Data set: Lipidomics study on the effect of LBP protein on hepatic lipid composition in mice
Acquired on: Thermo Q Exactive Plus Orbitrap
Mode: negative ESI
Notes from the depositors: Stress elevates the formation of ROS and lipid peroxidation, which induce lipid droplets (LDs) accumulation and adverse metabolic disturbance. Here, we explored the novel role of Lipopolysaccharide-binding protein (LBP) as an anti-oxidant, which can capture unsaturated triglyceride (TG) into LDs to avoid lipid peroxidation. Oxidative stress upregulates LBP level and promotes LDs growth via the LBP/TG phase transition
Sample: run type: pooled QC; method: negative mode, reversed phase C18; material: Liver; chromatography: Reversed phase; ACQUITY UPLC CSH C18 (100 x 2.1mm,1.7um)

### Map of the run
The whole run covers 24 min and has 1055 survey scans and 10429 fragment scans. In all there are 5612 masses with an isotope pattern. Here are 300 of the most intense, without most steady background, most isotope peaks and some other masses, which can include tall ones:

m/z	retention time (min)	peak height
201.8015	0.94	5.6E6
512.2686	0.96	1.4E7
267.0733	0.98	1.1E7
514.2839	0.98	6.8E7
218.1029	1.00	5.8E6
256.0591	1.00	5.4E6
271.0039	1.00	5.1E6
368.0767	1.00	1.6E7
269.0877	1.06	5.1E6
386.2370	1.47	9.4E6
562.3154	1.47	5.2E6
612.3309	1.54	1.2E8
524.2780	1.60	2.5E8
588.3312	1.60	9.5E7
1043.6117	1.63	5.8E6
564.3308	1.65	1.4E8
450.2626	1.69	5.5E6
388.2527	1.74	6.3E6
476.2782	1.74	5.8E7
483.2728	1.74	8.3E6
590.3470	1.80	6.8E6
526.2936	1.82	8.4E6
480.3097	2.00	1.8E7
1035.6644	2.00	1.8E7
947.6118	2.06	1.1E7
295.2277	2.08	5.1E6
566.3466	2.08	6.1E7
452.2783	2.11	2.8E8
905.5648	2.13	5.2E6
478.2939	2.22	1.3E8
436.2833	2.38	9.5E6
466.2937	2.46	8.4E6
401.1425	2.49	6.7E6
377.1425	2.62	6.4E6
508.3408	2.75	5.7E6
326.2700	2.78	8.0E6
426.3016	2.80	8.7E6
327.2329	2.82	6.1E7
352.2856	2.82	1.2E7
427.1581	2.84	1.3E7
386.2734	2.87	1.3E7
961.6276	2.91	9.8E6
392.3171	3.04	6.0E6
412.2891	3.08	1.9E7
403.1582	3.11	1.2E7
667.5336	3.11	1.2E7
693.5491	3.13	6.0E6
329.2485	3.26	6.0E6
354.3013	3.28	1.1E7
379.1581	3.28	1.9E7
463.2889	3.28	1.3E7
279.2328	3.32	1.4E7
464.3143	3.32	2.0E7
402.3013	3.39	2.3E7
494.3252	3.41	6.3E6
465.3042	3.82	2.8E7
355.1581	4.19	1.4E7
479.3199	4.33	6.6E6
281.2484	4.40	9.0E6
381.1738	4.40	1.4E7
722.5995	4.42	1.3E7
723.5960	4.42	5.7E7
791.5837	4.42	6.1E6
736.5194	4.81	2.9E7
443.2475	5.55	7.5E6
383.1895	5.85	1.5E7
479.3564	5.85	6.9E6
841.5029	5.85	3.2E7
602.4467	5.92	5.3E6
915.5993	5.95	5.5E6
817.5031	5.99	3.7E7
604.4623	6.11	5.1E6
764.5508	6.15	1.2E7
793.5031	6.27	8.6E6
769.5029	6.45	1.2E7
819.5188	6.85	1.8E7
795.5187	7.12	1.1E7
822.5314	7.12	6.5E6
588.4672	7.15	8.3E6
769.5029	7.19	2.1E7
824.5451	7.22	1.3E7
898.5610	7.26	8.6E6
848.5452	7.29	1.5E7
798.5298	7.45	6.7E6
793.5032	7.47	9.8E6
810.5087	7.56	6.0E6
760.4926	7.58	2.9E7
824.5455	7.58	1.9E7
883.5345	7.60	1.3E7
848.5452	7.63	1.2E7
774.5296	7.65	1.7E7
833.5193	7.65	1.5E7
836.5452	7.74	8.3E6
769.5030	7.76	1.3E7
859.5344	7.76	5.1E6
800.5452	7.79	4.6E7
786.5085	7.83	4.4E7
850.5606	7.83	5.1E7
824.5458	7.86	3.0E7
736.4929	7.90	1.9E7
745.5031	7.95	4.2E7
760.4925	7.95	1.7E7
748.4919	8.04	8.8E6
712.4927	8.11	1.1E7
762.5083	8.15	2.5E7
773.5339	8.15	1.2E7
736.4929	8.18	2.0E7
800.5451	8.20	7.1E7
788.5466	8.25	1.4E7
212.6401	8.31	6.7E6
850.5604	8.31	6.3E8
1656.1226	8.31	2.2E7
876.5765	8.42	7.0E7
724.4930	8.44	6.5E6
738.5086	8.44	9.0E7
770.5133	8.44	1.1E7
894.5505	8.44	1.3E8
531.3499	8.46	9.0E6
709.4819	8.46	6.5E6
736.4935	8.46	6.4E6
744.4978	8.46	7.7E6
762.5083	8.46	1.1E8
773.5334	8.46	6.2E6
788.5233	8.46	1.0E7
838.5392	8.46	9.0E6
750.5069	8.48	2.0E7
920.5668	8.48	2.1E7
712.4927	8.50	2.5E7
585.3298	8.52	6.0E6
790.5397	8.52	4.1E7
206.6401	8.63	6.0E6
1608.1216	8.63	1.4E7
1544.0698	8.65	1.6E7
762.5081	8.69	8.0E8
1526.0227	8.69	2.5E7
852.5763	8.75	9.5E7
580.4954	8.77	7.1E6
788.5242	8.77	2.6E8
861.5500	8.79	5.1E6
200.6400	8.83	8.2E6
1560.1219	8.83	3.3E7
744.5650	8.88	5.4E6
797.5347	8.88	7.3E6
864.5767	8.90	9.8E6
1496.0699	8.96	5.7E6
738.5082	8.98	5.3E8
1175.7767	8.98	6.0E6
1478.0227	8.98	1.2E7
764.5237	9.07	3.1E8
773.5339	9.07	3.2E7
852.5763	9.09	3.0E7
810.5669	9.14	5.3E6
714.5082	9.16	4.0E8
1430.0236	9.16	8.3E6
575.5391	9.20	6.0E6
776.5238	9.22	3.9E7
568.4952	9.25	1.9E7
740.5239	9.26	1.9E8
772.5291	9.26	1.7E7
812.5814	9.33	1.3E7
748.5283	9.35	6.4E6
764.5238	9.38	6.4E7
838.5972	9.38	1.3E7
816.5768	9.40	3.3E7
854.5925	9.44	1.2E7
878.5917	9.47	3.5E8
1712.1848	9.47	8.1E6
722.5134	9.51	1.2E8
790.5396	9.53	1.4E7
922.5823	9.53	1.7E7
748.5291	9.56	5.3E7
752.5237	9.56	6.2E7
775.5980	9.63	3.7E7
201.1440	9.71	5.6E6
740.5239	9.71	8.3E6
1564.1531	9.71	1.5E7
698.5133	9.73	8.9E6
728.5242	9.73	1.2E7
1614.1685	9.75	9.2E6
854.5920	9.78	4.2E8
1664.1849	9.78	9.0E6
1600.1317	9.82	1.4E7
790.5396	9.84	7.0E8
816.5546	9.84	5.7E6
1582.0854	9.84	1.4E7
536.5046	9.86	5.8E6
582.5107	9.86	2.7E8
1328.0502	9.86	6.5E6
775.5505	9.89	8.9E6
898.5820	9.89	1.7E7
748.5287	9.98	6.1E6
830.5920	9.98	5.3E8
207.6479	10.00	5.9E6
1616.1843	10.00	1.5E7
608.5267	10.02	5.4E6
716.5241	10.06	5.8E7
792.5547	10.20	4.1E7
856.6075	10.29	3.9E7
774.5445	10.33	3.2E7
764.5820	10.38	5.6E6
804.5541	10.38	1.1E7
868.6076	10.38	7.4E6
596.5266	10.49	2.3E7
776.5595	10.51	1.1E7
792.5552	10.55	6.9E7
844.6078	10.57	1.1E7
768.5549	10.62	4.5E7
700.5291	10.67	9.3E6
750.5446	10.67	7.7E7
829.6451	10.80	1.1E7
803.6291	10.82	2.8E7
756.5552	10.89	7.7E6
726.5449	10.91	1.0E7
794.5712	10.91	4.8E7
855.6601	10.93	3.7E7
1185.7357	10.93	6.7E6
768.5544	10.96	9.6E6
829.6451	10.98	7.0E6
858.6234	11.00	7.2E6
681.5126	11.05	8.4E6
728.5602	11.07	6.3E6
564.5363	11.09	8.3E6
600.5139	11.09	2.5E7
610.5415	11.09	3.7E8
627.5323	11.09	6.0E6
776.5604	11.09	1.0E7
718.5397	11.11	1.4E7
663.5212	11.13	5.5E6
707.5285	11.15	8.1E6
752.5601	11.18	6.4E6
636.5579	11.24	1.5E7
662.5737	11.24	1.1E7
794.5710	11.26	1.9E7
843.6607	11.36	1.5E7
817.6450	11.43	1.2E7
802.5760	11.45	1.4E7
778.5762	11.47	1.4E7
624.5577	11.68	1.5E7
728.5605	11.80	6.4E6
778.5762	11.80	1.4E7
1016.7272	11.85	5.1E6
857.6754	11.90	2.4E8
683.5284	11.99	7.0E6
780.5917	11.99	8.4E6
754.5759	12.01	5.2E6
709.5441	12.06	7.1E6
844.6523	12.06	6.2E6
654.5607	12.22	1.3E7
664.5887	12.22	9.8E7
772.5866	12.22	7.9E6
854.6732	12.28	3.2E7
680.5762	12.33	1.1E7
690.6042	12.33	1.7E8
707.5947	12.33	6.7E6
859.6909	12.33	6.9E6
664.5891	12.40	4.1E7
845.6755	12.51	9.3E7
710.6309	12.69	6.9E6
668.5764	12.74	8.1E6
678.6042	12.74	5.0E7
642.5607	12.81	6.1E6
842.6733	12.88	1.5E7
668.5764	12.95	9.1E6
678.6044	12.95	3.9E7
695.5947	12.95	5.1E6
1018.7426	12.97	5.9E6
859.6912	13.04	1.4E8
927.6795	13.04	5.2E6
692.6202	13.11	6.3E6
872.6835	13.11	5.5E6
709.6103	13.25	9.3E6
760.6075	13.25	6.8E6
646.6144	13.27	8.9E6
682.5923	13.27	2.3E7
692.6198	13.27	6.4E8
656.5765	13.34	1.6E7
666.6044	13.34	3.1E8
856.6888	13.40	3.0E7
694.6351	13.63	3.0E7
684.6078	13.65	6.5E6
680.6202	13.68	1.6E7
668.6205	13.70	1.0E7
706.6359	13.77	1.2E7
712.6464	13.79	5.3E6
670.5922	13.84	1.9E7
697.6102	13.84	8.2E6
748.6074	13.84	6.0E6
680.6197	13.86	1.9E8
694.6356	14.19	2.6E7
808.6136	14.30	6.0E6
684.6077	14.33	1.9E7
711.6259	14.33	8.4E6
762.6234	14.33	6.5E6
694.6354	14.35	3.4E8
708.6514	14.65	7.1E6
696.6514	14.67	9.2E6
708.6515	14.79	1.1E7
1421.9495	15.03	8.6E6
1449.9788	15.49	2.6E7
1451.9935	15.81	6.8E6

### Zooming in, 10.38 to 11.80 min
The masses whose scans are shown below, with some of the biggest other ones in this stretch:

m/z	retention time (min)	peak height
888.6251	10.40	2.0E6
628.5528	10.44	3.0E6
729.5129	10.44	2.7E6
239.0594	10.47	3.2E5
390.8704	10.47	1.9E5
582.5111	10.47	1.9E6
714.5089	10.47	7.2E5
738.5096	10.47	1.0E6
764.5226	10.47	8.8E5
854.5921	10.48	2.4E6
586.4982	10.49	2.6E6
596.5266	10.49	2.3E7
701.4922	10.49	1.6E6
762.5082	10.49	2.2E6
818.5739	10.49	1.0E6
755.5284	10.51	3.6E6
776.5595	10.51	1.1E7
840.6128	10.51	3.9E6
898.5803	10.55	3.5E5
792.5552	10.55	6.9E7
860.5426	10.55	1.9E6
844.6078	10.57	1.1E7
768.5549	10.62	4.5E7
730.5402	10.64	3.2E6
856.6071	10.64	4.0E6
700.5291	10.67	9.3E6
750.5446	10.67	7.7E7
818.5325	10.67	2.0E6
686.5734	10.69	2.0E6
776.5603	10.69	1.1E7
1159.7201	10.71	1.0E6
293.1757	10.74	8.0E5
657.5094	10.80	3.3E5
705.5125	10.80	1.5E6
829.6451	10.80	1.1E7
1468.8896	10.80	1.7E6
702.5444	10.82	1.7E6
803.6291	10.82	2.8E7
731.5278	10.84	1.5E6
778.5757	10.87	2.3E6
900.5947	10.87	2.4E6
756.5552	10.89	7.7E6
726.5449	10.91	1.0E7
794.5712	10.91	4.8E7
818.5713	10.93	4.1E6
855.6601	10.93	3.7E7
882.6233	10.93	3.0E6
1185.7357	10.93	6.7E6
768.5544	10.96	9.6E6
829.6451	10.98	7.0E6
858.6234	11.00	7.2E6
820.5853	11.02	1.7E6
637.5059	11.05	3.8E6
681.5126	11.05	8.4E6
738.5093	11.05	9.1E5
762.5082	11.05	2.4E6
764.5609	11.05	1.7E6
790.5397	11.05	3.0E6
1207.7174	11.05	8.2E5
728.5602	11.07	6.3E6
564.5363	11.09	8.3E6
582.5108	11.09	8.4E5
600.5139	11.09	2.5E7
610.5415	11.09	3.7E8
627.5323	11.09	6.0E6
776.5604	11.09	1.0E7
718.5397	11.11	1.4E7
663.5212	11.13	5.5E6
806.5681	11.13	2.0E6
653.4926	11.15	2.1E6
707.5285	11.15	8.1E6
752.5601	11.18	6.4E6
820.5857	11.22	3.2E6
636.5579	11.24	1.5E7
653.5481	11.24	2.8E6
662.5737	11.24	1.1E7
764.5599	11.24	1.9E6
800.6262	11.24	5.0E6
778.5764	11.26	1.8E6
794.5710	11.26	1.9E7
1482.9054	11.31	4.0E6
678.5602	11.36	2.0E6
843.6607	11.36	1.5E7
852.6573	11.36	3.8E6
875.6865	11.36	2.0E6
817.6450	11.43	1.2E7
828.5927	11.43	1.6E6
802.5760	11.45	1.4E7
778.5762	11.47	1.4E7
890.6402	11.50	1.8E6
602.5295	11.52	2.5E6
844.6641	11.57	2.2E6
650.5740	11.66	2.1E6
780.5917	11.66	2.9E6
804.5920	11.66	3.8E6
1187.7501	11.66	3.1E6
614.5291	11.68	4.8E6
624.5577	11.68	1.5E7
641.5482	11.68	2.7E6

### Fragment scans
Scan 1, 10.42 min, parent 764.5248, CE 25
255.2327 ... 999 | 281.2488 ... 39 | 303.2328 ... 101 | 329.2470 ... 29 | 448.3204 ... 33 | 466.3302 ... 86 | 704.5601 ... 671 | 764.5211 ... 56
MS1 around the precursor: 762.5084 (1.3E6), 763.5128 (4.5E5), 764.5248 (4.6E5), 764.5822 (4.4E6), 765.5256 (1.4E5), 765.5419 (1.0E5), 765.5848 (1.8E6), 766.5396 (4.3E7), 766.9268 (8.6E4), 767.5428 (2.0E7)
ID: Likely formula C43H76NO8P ([M-H]-, ion C43H75NO8P-). Class: Glycerophospholipids. A better scan would help confirm this. The spectrum may be mixed.
Peak formulas, by exact mass:
  255.2327 C16H31O2-
  303.2328 C20H31O2-
  466.3302 C23H49NO6P-
  764.5211 precursor

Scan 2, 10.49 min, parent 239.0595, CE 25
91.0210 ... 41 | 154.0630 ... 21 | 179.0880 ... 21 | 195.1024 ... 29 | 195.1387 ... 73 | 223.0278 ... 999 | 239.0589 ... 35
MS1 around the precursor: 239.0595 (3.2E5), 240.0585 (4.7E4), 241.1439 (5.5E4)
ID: Formula candidates: C8H15O6S- 0.67; C11H12ClN2O2- 0.19. If right, neutral C8H16O6S, [M-H]-.

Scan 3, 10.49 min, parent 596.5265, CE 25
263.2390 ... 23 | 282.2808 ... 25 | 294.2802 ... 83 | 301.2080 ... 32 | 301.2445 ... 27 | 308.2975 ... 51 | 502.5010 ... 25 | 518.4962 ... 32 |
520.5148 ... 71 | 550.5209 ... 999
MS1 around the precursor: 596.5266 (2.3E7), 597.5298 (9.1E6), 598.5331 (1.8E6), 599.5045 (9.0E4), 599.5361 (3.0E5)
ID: Ion formula C36H70NO5-; adduct and structure open. Class: Sphingolipids.
Peak formulas, by exact mass:
  294.2802 C19H36NO-
  550.5209 C35H68NO3-

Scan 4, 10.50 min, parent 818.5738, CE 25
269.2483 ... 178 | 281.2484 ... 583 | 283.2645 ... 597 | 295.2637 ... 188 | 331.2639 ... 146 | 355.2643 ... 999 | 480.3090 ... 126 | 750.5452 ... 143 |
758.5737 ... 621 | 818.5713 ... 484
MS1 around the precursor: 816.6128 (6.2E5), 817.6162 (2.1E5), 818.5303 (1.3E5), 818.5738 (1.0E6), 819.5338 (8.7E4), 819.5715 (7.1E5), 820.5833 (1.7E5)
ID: [M-H]- of PE 18:0_24:6, C47H82NO8P (rule-based lipid annotation).
Peak formulas, by exact mass:
  269.2483 C17H33O2-
  281.2484 C18H33O2-
  283.2645 C18H35O2-
  295.2637 C19H35O2-
  331.2639 C22H35O2-
  355.2643 C24H35O2-
  480.3090 C23H47NO7P-
  750.5452 C43H77NO7P-
  818.5713 precursor

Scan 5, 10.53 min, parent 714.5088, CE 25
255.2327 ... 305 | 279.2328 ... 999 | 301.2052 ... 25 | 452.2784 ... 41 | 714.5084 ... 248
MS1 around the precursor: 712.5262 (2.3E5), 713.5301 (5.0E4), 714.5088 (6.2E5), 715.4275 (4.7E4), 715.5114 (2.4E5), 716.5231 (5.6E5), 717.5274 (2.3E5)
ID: Lipid: PE 16:0_18:2 (C39H74NO8P, [M-H]-).
Peak formulas, by exact mass:
  255.2327 C16H31O2-
  279.2328 C18H31O2-
  452.2784 C21H43NO7P-
  714.5084 precursor

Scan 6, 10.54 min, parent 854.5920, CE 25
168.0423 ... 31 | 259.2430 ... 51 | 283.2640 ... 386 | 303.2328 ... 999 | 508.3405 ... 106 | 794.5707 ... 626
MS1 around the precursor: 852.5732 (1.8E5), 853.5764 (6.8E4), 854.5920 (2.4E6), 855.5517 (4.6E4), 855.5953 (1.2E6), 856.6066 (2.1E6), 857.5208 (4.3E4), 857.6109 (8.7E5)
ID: Level 3: PC 18:0_20:4 | C46H84NO8P | [M+HCOO]-. Double-bond positions are not determined.
Peak formulas, by exact mass:
  259.2430 C19H31-
  283.2640 C18H35O2-
  303.2328 C20H31O2-
  508.3405 C25H51NO7P-
  794.5707 C45H81NO8P-

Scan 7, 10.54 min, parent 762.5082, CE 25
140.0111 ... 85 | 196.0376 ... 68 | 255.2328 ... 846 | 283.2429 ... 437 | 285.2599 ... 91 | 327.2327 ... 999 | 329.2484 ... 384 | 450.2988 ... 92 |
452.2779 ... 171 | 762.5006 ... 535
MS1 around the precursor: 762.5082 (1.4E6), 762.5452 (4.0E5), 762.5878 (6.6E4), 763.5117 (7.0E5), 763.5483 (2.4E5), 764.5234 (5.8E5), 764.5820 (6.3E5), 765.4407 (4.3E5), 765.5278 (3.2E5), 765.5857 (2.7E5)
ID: Fragments are those of a phosphatidylethanolamine. Mass fits PE 16:0_22:6, C43H74NO8P, as [M-H]-. Chain lengths come from the fragments; sn-positions and double-bond positions are open.
Peak formulas, by exact mass:
  140.0111 C2H7NO4P-
  196.0376 C5H11NO5P-
  255.2328 C16H31O2-
  283.2429 C21H31-
  327.2327 C22H31O2-
  329.2484 C22H33O2-
  450.2988 C22H45NO6P-
  452.2779 C21H43NO7P-
  762.5006 precursor

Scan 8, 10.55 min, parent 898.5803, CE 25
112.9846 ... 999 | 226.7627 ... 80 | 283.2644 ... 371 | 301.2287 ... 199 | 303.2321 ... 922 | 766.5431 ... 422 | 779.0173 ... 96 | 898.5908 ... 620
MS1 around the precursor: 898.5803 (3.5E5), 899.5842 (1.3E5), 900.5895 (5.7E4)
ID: Ion formula C48H85NO12P-; adduct and structure open. A better scan would help confirm this.

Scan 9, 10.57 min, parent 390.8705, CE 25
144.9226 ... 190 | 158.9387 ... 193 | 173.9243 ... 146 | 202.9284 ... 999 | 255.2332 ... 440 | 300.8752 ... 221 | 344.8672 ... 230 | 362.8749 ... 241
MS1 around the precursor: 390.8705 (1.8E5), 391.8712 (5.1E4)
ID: Reads as inorganic or metal-containing ion.

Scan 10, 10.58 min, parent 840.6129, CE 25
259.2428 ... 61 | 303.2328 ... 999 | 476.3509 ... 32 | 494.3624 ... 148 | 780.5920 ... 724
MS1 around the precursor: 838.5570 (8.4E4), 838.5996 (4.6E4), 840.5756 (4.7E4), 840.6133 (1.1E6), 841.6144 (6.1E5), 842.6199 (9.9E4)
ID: Likely formula C46H86NO7P ([M+HCOO]-, ion C47H87NO9P-). Class: Glycerophospholipids.
Peak formulas, by exact mass:
  259.2428 C19H31-
  303.2328 C20H31O2-
  494.3624 C25H53NO6P-
  780.5920 C45H83NO7P-

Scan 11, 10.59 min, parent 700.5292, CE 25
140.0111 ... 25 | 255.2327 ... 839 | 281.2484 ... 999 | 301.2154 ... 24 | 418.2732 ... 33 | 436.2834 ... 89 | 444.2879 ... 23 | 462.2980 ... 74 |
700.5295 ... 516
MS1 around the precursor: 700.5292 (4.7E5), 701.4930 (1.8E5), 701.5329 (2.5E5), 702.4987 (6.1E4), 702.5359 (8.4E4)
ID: Likely formula C39H76NO7P ([M-H]-, ion C39H75NO7P-). Class: Glycerophospholipids.
Peak formulas, by exact mass:
  255.2327 C16H31O2-
  281.2484 C18H33O2-
  436.2834 C21H43NO6P-
  462.2980 C23H45NO6P-
  700.5295 precursor

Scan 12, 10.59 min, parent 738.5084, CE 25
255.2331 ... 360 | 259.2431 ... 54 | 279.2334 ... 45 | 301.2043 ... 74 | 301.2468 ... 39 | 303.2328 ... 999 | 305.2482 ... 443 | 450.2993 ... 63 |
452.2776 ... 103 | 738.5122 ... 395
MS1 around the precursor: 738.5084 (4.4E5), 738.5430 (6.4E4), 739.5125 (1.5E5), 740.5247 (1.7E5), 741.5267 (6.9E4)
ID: phosphatidylethanolamine; PE 16:0_20:4; C41H74NO8P; [M-H]-. Double-bond positions are not determined.
Peak formulas, by exact mass:
  255.2331 C16H31O2-
  259.2431 C19H31-
  279.2334 C18H31O2-
  303.2328 C20H31O2-
  305.2482 C20H33O2-
  450.2993 C22H45NO6P-
  452.2776 C21H43NO7P-
  738.5122 precursor

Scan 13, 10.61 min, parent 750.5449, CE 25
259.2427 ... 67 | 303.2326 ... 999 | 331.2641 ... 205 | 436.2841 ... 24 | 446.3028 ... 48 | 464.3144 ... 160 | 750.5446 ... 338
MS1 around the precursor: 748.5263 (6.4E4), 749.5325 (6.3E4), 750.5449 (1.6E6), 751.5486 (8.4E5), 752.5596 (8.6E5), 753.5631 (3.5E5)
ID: Ion formula C43H77NO7P-; adduct and structure open.
Peak formulas, by exact mass:
  259.2427 C19H31-
  303.2326 C20H31O2-
  331.2641 C22H35O2-
  446.3028 C23H45NO5P-
  464.3144 C23H47NO6P-
  750.5446 precursor

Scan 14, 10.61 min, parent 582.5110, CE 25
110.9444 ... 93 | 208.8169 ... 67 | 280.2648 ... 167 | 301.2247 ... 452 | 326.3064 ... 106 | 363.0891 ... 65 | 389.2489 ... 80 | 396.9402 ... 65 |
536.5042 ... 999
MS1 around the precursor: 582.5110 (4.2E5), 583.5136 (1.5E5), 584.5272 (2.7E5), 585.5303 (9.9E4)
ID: Ion formula C35H68NO5-; adduct and structure open. Class: Sphingolipids.
Peak formulas, by exact mass:
  280.2648 C18H34NO-
  326.3064 C20H40NO2-
  536.5042 C34H66NO3-

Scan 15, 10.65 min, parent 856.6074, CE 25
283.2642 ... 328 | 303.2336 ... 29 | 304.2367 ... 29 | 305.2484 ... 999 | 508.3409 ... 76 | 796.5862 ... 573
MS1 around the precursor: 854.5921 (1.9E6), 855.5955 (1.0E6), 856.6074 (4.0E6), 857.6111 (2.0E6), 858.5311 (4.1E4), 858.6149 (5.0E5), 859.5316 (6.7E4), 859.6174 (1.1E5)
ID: The fragments point to phosphatidylcholine: PC 18:0_20:3, C46H86NO8P, [M+HCOO]-.
Peak formulas, by exact mass:
  283.2642 C18H35O2-
  305.2484 C20H33O2-
  508.3409 C25H51NO7P-
  796.5862 C45H83NO8P-

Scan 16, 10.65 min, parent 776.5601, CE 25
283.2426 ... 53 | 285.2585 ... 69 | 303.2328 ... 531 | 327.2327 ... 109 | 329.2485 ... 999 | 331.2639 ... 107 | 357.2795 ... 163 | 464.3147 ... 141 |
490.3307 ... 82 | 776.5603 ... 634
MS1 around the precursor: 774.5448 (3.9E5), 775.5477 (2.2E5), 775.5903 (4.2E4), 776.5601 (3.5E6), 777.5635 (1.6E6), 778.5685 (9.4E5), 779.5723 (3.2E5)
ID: Likely formula C45H80NO7P ([M-H]-, ion C45H79NO7P-). Class: Glycerophospholipids.
Peak formulas, by exact mass:
  283.2426 C21H31-
  285.2585 C21H33-
  303.2328 C20H31O2-
  327.2327 C22H31O2-
  329.2485 C22H33O2-
  331.2639 C22H35O2-
  357.2795 C24H37O2-
  464.3147 C23H47NO6P-
  490.3307 C25H49NO6P-
  776.5603 precursor

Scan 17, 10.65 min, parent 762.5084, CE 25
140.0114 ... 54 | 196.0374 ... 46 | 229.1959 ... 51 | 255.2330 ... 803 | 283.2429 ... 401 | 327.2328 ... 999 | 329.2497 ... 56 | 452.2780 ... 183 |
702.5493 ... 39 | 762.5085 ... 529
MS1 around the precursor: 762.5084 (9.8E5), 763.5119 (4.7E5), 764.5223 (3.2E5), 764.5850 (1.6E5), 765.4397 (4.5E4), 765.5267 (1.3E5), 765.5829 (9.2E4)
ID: The fragments point to phosphatidylethanolamine: PE 16:0_22:6, C43H74NO8P, [M-H]-.
Peak formulas, by exact mass:
  140.0114 C2H7NO4P-
  196.0374 C5H11NO5P-
  229.1959 C17H25-
  255.2330 C16H31O2-
  283.2429 C21H31-
  327.2328 C22H31O2-
  452.2780 C21H43NO7P-
  762.5085 precursor

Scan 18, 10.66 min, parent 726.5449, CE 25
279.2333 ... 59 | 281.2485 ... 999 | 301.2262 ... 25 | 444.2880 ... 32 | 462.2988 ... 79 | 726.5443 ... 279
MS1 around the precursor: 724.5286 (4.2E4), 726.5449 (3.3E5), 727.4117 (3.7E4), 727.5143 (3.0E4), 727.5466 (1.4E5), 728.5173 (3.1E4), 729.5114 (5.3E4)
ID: [M-H]- of PE O-36:3, C41H78NO7P.
Peak formulas, by exact mass:
  279.2333 C18H31O2-
  281.2485 C18H33O2-
  462.2988 C23H45NO6P-
  726.5443 precursor

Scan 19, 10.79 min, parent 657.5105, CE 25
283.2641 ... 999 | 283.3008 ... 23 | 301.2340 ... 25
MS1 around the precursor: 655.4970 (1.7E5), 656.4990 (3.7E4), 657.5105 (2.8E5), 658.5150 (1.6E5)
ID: Tentative composition C41H69O6-.
Peak formulas, by exact mass:
  283.2641 C18H35O2-

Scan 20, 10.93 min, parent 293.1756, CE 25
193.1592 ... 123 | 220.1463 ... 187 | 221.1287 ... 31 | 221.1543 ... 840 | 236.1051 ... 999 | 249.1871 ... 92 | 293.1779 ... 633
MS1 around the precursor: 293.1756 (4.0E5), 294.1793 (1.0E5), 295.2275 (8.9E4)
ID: Formula candidates: C17H25O4- 0.81. If right, neutral C15H22O2, [M+CH3COO]-. Under C17H25O4-: fragment formulas: 221.1543 C14H21O2-, 193.1592 C13H21O-.

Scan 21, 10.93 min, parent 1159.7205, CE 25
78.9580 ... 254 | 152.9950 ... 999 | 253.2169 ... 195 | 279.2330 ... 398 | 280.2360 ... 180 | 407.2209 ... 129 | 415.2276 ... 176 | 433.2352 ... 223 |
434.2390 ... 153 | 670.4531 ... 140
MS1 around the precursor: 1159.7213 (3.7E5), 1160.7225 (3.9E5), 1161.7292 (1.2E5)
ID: Likely formula C61H110O16P2 ([M-H]-, ion C61H109O16P2-). Class: Glycerophospholipids.
Possible structures for C61H110O16P2 [M-H]- (probability):
  CCCCCC=CCC=CCCCCCCCC(=O)OCC(COP(=O)(O)OCC(O)COP(=O)(O)OCC(O)COC(=O)CCCCCCCC=CCCCCCC)OC(=O)CCCCCCCC=CCC=CCCCCC, p=9%
  CCCCCC=CCC=CCCCCCCCC(=O)OCC(O)COP(=O)(O)OCC(O)COP(=O)(O)OCC(COC(=O)CCCCCCCC=CCCCCCC)OC(=O)CCCCCCCC=CCC=CCCCCC, p=6%
  CCCCCC=CCC=CCCCCCCCC(=O)OCC(O)COP(=O)(O)OCC(O)COP(=O)(O)OCC(COC(=O)CCCCCCCC=CCC=CCCCCC)OC(=O)CCCCCCCC=CCCCCCC, p=4%
  none of these, p=81%
Peak formulas, by exact mass:
  78.9580 O3P-
  152.9950 C3H6O5P-
  253.2169 C16H29O2-
  279.2330 C18H31O2-
  407.2209 C19H36O7P-
  415.2276 C28H31O3-
  433.2352 C21H38O7P-

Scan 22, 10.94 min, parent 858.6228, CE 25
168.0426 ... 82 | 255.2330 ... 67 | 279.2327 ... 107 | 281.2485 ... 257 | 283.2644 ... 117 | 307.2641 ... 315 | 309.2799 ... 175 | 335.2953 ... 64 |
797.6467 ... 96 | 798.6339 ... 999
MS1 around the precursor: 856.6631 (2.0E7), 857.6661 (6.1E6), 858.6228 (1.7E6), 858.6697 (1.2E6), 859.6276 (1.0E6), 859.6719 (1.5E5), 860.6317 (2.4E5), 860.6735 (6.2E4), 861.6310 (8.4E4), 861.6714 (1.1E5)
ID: Ion formula C47H89NO10P-; adduct and structure open.

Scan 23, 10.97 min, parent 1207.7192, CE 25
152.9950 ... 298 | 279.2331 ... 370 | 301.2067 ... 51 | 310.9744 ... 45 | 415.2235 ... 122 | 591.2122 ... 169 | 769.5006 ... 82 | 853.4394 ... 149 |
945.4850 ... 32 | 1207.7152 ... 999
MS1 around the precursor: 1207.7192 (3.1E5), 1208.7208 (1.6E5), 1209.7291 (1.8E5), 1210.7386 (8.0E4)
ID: Tentative composition C63H110NaO16P2-. Another ion of the same compound would help confirm this.
Peak formulas, by exact mass:
  279.2331 C18H31O2-
  415.2235 C19H37NaO6P-
  945.4850 C45H80NaO15P2-
  1207.7152 precursor

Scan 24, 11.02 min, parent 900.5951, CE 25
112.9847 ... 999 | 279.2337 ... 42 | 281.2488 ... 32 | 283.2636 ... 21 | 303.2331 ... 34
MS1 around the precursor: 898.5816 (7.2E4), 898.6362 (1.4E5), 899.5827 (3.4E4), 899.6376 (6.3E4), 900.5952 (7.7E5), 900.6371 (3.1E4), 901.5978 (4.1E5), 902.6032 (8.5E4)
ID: Tentative composition C48H87NO12P-. Another ion of the same compound would help confirm this. Some main peaks are unassigned, so the spectrum may be mixed.

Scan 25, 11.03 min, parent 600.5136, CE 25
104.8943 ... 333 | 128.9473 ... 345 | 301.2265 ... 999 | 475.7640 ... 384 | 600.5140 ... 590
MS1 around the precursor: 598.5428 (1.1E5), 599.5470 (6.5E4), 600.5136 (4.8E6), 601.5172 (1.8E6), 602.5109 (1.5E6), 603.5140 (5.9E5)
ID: Reads as inorganic or metal-containing ion.

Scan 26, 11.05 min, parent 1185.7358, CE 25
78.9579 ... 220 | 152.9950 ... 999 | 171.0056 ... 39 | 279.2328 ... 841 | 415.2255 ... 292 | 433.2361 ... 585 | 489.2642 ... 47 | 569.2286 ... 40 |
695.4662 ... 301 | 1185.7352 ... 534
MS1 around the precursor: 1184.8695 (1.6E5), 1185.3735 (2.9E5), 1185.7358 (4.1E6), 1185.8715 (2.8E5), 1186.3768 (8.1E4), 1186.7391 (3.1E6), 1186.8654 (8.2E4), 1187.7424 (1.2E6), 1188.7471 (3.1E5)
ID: Likely formula C63H112O16P2 ([M-H]-, ion C63H111O16P2-). Class: Glycerophospholipids.
Possible structures for C63H112O16P2 [M-H]- (probability):
  CCCCCC=CCC=CCCCCCCCC(=O)OCC(O)COP(=O)(O)OCC(O)COP(=O)(O)OCC(COC(=O)CCCCCCCC=CCC=CCCCCC)OC(=O)CCCCCCCC=CCC=CCCCCC, p=43%
  1,2,2'-trilinoleoyl-,1'-monolysocardiolipin, CCCCCC=CCC=CCCCCCCCC(=O)OCC(COP(=O)(O)OCC(O)COP(=O)(O)OCC(CO)OC(=O)CCCCCCCC=CCC=CCCCCC)OC(=O)CCCCCCCC=CCC=CCCCCC, p=15%
  none of these, p=42%
Peak formulas, by exact mass:
  152.9950 C3H6O5P-
  279.2328 C18H31O2-
  415.2255 C21H36O6P-
  433.2361 C21H38O7P-
  489.2642 C31H37O5-
  695.4662 C39H68O8P-
  1185.7352 precursor

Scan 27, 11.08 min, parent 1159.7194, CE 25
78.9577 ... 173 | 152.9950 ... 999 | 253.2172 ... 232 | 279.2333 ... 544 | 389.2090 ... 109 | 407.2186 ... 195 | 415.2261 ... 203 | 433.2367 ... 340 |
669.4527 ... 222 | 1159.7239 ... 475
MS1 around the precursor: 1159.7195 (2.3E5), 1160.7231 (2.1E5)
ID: Likely formula C61H110O16P2 ([M-H]-, ion C61H109O16P2-). Class: Glycerophospholipids.
Possible structures for C61H110O16P2 [M-H]- (probability):
  CCCCCC=CCC=CCCCCCCCC(=O)OCC(COP(=O)(O)OCC(O)COP(=O)(O)OCC(O)COC(=O)CCCCCCCC=CCCCCCC)OC(=O)CCCCCCCC=CCC=CCCCCC, p=9%
  CCCCCC=CCC=CCCCCCCCC(=O)OCC(O)COP(=O)(O)OCC(O)COP(=O)(O)OCC(COC(=O)CCCCCCCC=CCCCCCC)OC(=O)CCCCCCCC=CCC=CCCCCC, p=6%
  CCCCCC=CCC=CCCCCCCCC(=O)OCC(O)COP(=O)(O)OCC(O)COP(=O)(O)OCC(COC(=O)CCCCCCCC=CCC=CCCCCC)OC(=O)CCCCCCCC=CCCCCCC, p=4%
  none of these, p=81%
Peak formulas, by exact mass:
  152.9950 C3H6O5P-
  253.2172 C16H29O2-
  279.2333 C18H31O2-
  389.2090 C19H34O6P-
  415.2261 C21H36O6P-
  433.2367 C21H38O7P-
  1159.7239 precursor

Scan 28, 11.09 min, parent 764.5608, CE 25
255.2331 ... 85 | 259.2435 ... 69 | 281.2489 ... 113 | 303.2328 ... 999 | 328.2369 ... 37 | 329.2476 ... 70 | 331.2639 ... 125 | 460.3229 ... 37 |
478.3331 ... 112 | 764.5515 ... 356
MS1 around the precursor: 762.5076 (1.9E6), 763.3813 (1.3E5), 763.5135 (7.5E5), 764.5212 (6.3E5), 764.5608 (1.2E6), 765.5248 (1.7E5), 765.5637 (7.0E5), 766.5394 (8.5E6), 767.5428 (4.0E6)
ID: Likely formula C44H80NO7P ([M-H]-, ion C44H79NO7P-). Class: Glycerophospholipids.
Peak formulas, by exact mass:
  255.2331 C16H31O2-
  259.2435 C19H31-
  281.2489 C18H33O2-
  303.2328 C20H31O2-
  329.2476 C22H33O2-
  331.2639 C22H35O2-
  764.5515 precursor

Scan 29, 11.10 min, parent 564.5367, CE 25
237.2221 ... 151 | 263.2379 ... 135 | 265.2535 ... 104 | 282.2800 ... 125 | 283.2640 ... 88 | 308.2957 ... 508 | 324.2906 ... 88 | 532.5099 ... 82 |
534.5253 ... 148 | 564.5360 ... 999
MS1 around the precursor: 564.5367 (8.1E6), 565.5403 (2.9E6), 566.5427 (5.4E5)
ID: Cer 36:1;O2, C36H71NO3, [M-H]- (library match). (ceramide).
Peak formulas, by exact mass:
  237.2221 C16H29O-
  263.2379 C18H31O-
  265.2535 C18H33O-
  282.2800 C18H36NO-
  283.2640 C18H35O2-
  308.2957 C20H38NO-
  324.2906 C20H38NO2-
  532.5099 C35H66NO2-
  534.5253 C35H68NO2-
  564.5360 precursor

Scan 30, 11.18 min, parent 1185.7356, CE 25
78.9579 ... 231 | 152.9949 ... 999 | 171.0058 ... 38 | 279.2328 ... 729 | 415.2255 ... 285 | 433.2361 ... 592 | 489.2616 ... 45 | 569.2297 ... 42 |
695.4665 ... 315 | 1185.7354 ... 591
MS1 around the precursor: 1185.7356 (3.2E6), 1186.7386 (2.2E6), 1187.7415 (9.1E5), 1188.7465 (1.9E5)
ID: Likely formula C63H112O16P2 ([M-H]-, ion C63H111O16P2-). Class: Glycerophospholipids.
Possible structures for C63H112O16P2 [M-H]- (probability):
  CCCCCC=CCC=CCCCCCCCC(=O)OCC(O)COP(=O)(O)OCC(O)COP(=O)(O)OCC(COC(=O)CCCCCCCC=CCC=CCCCCC)OC(=O)CCCCCCCC=CCC=CCCCCC, p=43%
  1,2,2'-trilinoleoyl-,1'-monolysocardiolipin, CCCCCC=CCC=CCCCCCCCC(=O)OCC(COP(=O)(O)OCC(O)COP(=O)(O)OCC(CO)OC(=O)CCCCCCCC=CCC=CCCCCC)OC(=O)CCCCCCCC=CCC=CCCCCC, p=15%
  none of these, p=42%
Peak formulas, by exact mass:
  152.9949 C3H6O5P-
  279.2328 C18H31O2-
  415.2255 C21H36O6P-
  433.2361 C21H38O7P-
  489.2616 C24H42O8P-
  695.4665 C39H68O8P-
  1185.7354 precursor

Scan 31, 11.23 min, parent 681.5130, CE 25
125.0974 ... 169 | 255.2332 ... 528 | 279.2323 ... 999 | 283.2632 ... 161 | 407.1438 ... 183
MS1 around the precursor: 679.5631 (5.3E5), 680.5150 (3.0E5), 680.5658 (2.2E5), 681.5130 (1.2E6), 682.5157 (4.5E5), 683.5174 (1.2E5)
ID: Formula candidates: C42H70N2O3P- 0.09.

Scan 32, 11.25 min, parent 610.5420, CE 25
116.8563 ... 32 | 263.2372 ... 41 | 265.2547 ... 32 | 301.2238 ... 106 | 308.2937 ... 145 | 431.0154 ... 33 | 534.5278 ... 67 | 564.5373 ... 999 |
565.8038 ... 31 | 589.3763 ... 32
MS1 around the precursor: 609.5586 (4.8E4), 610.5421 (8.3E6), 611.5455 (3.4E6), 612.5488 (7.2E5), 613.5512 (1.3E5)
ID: Comes out with scan 29, and the two masses fit one molecule, C36H71NO3, as [M-H]- there and [M+HCOO]- here. So this ion is probably C37H72NO5-.
Peak formulas, by exact mass:
  263.2372 C18H31O-
  564.5373 C36H70NO3-

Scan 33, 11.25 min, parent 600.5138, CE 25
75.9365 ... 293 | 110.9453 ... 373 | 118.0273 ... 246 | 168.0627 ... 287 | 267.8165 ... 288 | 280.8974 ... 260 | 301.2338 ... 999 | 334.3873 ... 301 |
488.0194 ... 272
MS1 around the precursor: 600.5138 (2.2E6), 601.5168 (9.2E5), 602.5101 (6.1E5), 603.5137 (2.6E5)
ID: Comes out with scan 29, and together they fit one molecule, C36H71NO3, as [M-H]- there and [M+Cl]- here. The ion is then C36H71ClNO3-.

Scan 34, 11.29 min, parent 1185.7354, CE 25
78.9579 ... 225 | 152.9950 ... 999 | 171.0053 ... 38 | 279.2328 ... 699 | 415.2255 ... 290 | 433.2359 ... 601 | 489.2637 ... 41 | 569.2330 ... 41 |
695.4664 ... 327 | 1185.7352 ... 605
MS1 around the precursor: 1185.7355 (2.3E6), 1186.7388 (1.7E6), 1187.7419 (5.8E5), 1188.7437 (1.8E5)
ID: Likely formula C63H112O16P2 ([M-H]-, ion C63H111O16P2-). Class: Glycerophospholipids.
Possible structures for C63H112O16P2 [M-H]- (probability):
  CCCCCC=CCC=CCCCCCCCC(=O)OCC(O)COP(=O)(O)OCC(O)COP(=O)(O)OCC(COC(=O)CCCCCCCC=CCC=CCCCCC)OC(=O)CCCCCCCC=CCC=CCCCCC, p=43%
  1,2,2'-trilinoleoyl-,1'-monolysocardiolipin, CCCCCC=CCC=CCCCCCCCC(=O)OCC(COP(=O)(O)OCC(O)COP(=O)(O)OCC(CO)OC(=O)CCCCCCCC=CCC=CCCCCC)OC(=O)CCCCCCCC=CCC=CCCCCC, p=15%
  none of these, p=42%
Peak formulas, by exact mass:
  152.9950 C3H6O5P-
  279.2328 C18H31O2-
  415.2255 C21H36O6P-
  433.2359 C21H38O7P-
  489.2637 C31H37O5-
  695.4664 C39H68O8P-
  1185.7352 precursor

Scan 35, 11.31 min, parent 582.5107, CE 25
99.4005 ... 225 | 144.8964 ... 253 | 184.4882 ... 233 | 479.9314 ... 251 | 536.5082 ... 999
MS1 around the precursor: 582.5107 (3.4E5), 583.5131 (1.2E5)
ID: Ion formula C35H68NO5-; adduct and structure open.

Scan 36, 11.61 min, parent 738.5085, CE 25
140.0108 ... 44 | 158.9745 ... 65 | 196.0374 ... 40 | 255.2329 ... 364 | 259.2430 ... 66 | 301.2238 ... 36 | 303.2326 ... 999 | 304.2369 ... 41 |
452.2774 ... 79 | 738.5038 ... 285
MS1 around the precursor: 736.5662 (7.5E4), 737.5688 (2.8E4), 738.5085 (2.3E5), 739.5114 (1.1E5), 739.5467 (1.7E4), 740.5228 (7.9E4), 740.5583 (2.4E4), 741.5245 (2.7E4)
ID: PE 16:0_20:4, C41H74NO8P, [M-H]-; phosphatidylethanolamine by its class-specific fragments.
Peak formulas, by exact mass:
  140.0108 C2H7NO4P-
  196.0374 C5H11NO5P-
  255.2329 C16H31O2-
  259.2430 C19H31-
  303.2326 C20H31O2-
  452.2774 C21H43NO7P-
  738.5038 precursor

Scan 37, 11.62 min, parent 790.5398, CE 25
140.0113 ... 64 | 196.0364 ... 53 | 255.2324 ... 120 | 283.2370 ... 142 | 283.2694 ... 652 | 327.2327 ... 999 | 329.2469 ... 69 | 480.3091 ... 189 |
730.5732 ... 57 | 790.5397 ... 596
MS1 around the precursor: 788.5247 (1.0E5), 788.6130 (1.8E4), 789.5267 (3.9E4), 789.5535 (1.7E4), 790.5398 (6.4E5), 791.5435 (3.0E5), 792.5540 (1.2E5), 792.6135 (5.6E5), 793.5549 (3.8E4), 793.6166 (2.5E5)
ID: Likely formula C45H78NO8P ([M-H]-, ion C45H77NO8P-). Class: Glycerophospholipids.
Peak formulas, by exact mass:
  140.0113 C2H7NO4P-
  255.2324 C16H31O2-
  327.2327 C22H31O2-
  480.3091 C23H47NO7P-
  790.5397 precursor

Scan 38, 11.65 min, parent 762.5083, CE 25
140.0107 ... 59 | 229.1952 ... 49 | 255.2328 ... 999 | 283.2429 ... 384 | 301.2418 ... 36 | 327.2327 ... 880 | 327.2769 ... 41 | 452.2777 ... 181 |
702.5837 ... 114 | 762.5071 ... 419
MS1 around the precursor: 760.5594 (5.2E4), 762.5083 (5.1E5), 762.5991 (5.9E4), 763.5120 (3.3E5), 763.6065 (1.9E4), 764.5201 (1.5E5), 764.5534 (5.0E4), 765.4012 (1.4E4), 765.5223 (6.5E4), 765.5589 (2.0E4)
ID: Fragments are those of a phosphatidylethanolamine. Mass fits PE 16:0_22:6, C43H74NO8P, as [M-H]-. Chain lengths come from the fragments; sn-positions and double-bond positions are open.
Peak formulas, by exact mass:
  140.0107 C2H7NO4P-
  229.1952 C17H25-
  255.2328 C16H31O2-
  283.2429 C21H31-
  327.2327 C22H31O2-
  452.2777 C21H43NO7P-
  762.5071 precursor

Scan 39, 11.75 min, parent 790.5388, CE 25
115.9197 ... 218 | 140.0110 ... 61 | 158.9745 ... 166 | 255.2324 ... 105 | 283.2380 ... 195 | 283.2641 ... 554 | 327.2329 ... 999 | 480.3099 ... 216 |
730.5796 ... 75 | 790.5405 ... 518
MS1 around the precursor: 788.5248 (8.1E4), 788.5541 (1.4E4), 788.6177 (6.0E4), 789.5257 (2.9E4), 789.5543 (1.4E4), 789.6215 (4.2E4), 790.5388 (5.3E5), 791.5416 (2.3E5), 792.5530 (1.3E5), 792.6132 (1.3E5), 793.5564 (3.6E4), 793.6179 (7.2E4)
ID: PE 18:0_22:6, C45H78NO8P, [M-H]-; phosphatidylethanolamine by its class-specific fragments. Double-bond positions are not determined.
Peak formulas, by exact mass:
  140.0110 C2H7NO4P-
  255.2324 C16H31O2-
  283.2641 C18H35O2-
  327.2329 C22H31O2-
  480.3099 C23H47NO7P-
  790.5405 precursor

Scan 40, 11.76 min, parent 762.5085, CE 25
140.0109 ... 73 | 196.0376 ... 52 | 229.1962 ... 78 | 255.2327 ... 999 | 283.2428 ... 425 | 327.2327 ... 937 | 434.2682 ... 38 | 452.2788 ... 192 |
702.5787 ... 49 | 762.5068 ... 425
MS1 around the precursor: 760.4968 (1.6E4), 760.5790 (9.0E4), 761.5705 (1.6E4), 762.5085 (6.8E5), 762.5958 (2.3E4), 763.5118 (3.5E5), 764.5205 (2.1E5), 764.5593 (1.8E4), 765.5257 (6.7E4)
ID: PE 16:0_22:6, C43H74NO8P, [M-H]-; phosphatidylethanolamine by its class-specific fragments.
Peak formulas, by exact mass:
  140.0109 C2H7NO4P-
  196.0376 C5H11NO5P-
  229.1962 C17H25-
  255.2327 C16H31O2-
  283.2428 C21H31-
  327.2327 C22H31O2-
  452.2788 C21H43NO7P-
  762.5068 precursor

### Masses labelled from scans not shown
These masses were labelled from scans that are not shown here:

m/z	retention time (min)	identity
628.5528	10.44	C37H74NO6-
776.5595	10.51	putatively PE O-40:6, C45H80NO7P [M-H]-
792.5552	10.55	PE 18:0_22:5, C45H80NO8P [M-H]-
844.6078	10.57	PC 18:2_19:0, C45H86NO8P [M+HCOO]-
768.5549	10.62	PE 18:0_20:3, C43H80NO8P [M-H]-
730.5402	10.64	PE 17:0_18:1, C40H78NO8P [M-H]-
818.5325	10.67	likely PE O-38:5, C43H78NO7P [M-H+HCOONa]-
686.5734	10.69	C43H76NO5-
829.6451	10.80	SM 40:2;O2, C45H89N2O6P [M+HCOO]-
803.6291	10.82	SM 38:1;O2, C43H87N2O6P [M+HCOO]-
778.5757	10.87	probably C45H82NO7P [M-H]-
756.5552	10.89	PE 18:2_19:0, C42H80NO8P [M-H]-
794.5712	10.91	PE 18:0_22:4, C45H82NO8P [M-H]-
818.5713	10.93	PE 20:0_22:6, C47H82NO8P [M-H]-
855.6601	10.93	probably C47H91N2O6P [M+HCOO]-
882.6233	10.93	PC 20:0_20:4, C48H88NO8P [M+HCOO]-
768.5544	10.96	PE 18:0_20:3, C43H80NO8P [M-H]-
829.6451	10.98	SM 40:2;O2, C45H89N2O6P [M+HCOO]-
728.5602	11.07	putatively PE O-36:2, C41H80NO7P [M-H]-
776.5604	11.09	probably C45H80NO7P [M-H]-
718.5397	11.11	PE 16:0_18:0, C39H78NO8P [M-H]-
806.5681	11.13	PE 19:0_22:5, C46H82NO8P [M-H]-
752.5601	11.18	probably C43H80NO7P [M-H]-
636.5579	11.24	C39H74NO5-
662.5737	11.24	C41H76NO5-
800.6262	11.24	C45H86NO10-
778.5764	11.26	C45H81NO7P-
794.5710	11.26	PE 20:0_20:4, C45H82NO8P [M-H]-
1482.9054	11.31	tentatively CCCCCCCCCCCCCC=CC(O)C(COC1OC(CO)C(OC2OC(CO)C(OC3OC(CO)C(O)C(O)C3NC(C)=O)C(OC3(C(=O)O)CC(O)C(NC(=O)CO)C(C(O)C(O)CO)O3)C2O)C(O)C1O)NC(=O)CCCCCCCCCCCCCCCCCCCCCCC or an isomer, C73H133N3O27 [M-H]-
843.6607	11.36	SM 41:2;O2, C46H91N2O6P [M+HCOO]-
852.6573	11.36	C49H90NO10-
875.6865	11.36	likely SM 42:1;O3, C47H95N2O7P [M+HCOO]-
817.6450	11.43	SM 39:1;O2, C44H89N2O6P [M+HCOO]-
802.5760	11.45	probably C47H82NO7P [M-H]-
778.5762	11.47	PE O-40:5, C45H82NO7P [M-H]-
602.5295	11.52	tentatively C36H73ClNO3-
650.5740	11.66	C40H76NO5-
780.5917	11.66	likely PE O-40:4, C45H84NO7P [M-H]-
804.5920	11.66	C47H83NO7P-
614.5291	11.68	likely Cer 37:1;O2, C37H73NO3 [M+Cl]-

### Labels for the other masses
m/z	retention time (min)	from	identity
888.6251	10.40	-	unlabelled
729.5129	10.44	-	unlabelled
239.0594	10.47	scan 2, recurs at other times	unlabelled (perhaps background, or a peak's tail)
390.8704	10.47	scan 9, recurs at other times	probably an inorganic or metal-containing ion (perhaps background, or a peak's tail)
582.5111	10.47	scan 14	C35H68NO5-
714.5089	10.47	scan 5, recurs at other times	PE 16:0_18:2, C39H74NO8P [M-H]- (perhaps background, or a peak's tail)
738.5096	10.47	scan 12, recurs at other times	PE 16:0_20:4, C41H74NO8P [M-H]- (perhaps background, or a peak's tail)
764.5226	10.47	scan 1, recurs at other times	probably C43H76NO8P [M-H]- (the spectrum may be mixed) (perhaps background, or a peak's tail)
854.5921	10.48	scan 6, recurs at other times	PC 18:0_20:4, C46H84NO8P [M+HCOO]- (perhaps background, or a peak's tail)
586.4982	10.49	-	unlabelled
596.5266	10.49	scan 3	C36H70NO5-
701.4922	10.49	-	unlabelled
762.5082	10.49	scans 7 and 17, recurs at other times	PE 16:0_22:6, C43H74NO8P [M-H]- (perhaps background, or a peak's tail)
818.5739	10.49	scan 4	PE 18:0_24:6, C47H82NO8P [M-H]-
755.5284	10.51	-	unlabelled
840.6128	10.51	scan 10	probably C46H86NO7P [M+HCOO]-
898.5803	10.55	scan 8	probably C48H85NO12P-
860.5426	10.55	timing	probably [M-H+HCOONa]- of the molecule that gives 792.5552 (PE 18:0_22:5)
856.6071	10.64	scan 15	PC 18:0_20:3, C46H86NO8P [M+HCOO]-
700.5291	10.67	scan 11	probably C39H76NO7P [M-H]-
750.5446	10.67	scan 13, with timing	probably [M-H]- of the molecule that gives 818.5325 (likely PE O-38:5)
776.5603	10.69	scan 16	probably C45H80NO7P [M-H]-
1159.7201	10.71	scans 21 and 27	probably C61H110O16P2 [M-H]-
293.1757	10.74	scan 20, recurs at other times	unlabelled (perhaps background, or a peak's tail)
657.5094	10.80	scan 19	tentatively C41H69O6-
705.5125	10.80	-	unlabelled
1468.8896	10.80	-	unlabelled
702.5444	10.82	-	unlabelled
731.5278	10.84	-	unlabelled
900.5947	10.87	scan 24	tentatively C48H87NO12P- (the spectrum may be mixed)
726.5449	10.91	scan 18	PE O-36:3, C41H78NO7P [M-H]-
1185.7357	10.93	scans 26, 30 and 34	probably C63H112O16P2 [M-H]-
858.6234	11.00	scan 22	probably C47H89NO10P-
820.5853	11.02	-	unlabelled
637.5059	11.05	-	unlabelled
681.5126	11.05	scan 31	unlabelled
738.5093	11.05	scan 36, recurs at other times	PE 16:0_20:4, C41H74NO8P [M-H]- (perhaps background, or a peak's tail)
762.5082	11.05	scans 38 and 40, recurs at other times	PE 16:0_22:6, C43H74NO8P [M-H]- (perhaps background, or a peak's tail)
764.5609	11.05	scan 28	probably C44H80NO7P [M-H]-
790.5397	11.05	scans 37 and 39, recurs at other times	PE 18:0_22:6, C45H78NO8P [M-H]- (perhaps background, or a peak's tail)
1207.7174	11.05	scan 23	tentatively C63H110NaO16P2-
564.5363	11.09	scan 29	putatively Cer 36:1;O2, C36H71NO3 [M-H]-
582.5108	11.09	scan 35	probably C35H68NO5-
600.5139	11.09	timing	probably [M+Cl]- of the molecule that gives 564.5363 (putatively Cer 36:1;O2)
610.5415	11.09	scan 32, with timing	probably [M+HCOO]- of the molecule that gives 564.5363 (putatively Cer 36:1;O2)
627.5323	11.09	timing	probably [M+NO3]- of the molecule that gives 564.5363 (putatively Cer 36:1;O2)
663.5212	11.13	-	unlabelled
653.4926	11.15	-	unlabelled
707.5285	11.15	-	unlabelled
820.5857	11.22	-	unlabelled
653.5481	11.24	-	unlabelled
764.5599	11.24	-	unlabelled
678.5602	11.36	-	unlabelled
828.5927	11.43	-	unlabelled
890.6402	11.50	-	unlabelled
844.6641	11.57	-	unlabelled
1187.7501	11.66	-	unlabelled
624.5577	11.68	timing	probably [M+HCOO]- of the molecule that gives 614.5291 (likely Cer 37:1;O2)
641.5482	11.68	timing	probably [M+NO3]- of the molecule that gives 614.5291 (likely Cer 37:1;O2)

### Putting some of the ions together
- At 10.55 min, 2 masses probably come from one molecule, PE 18:0_22:5 (C45H80NO8P): 792.5552 [M-H]- and 860.5426 [M-H+HCOONa]-.
- At 10.67 min, 2 masses probably come from one molecule, likely PE O-38:5 (C43H78NO7P): 818.5325 [M-H+HCOONa]- and 750.5446 [M-H]-.
- At 11.09 min, 4 masses probably come from one molecule, putatively Cer 36:1;O2 (C36H71NO3): 564.5363 [M-H]-, 610.5415 [M+HCOO]-, 600.5139 [M+Cl]- and 627.5323 [M+NO3]-.
- At 11.68 min, 3 masses probably come from one molecule, likely Cer 37:1;O2 (C37H73NO3): 614.5291 [M+Cl]-, 624.5577 [M+HCOO]- and 641.5482 [M+NO3]-.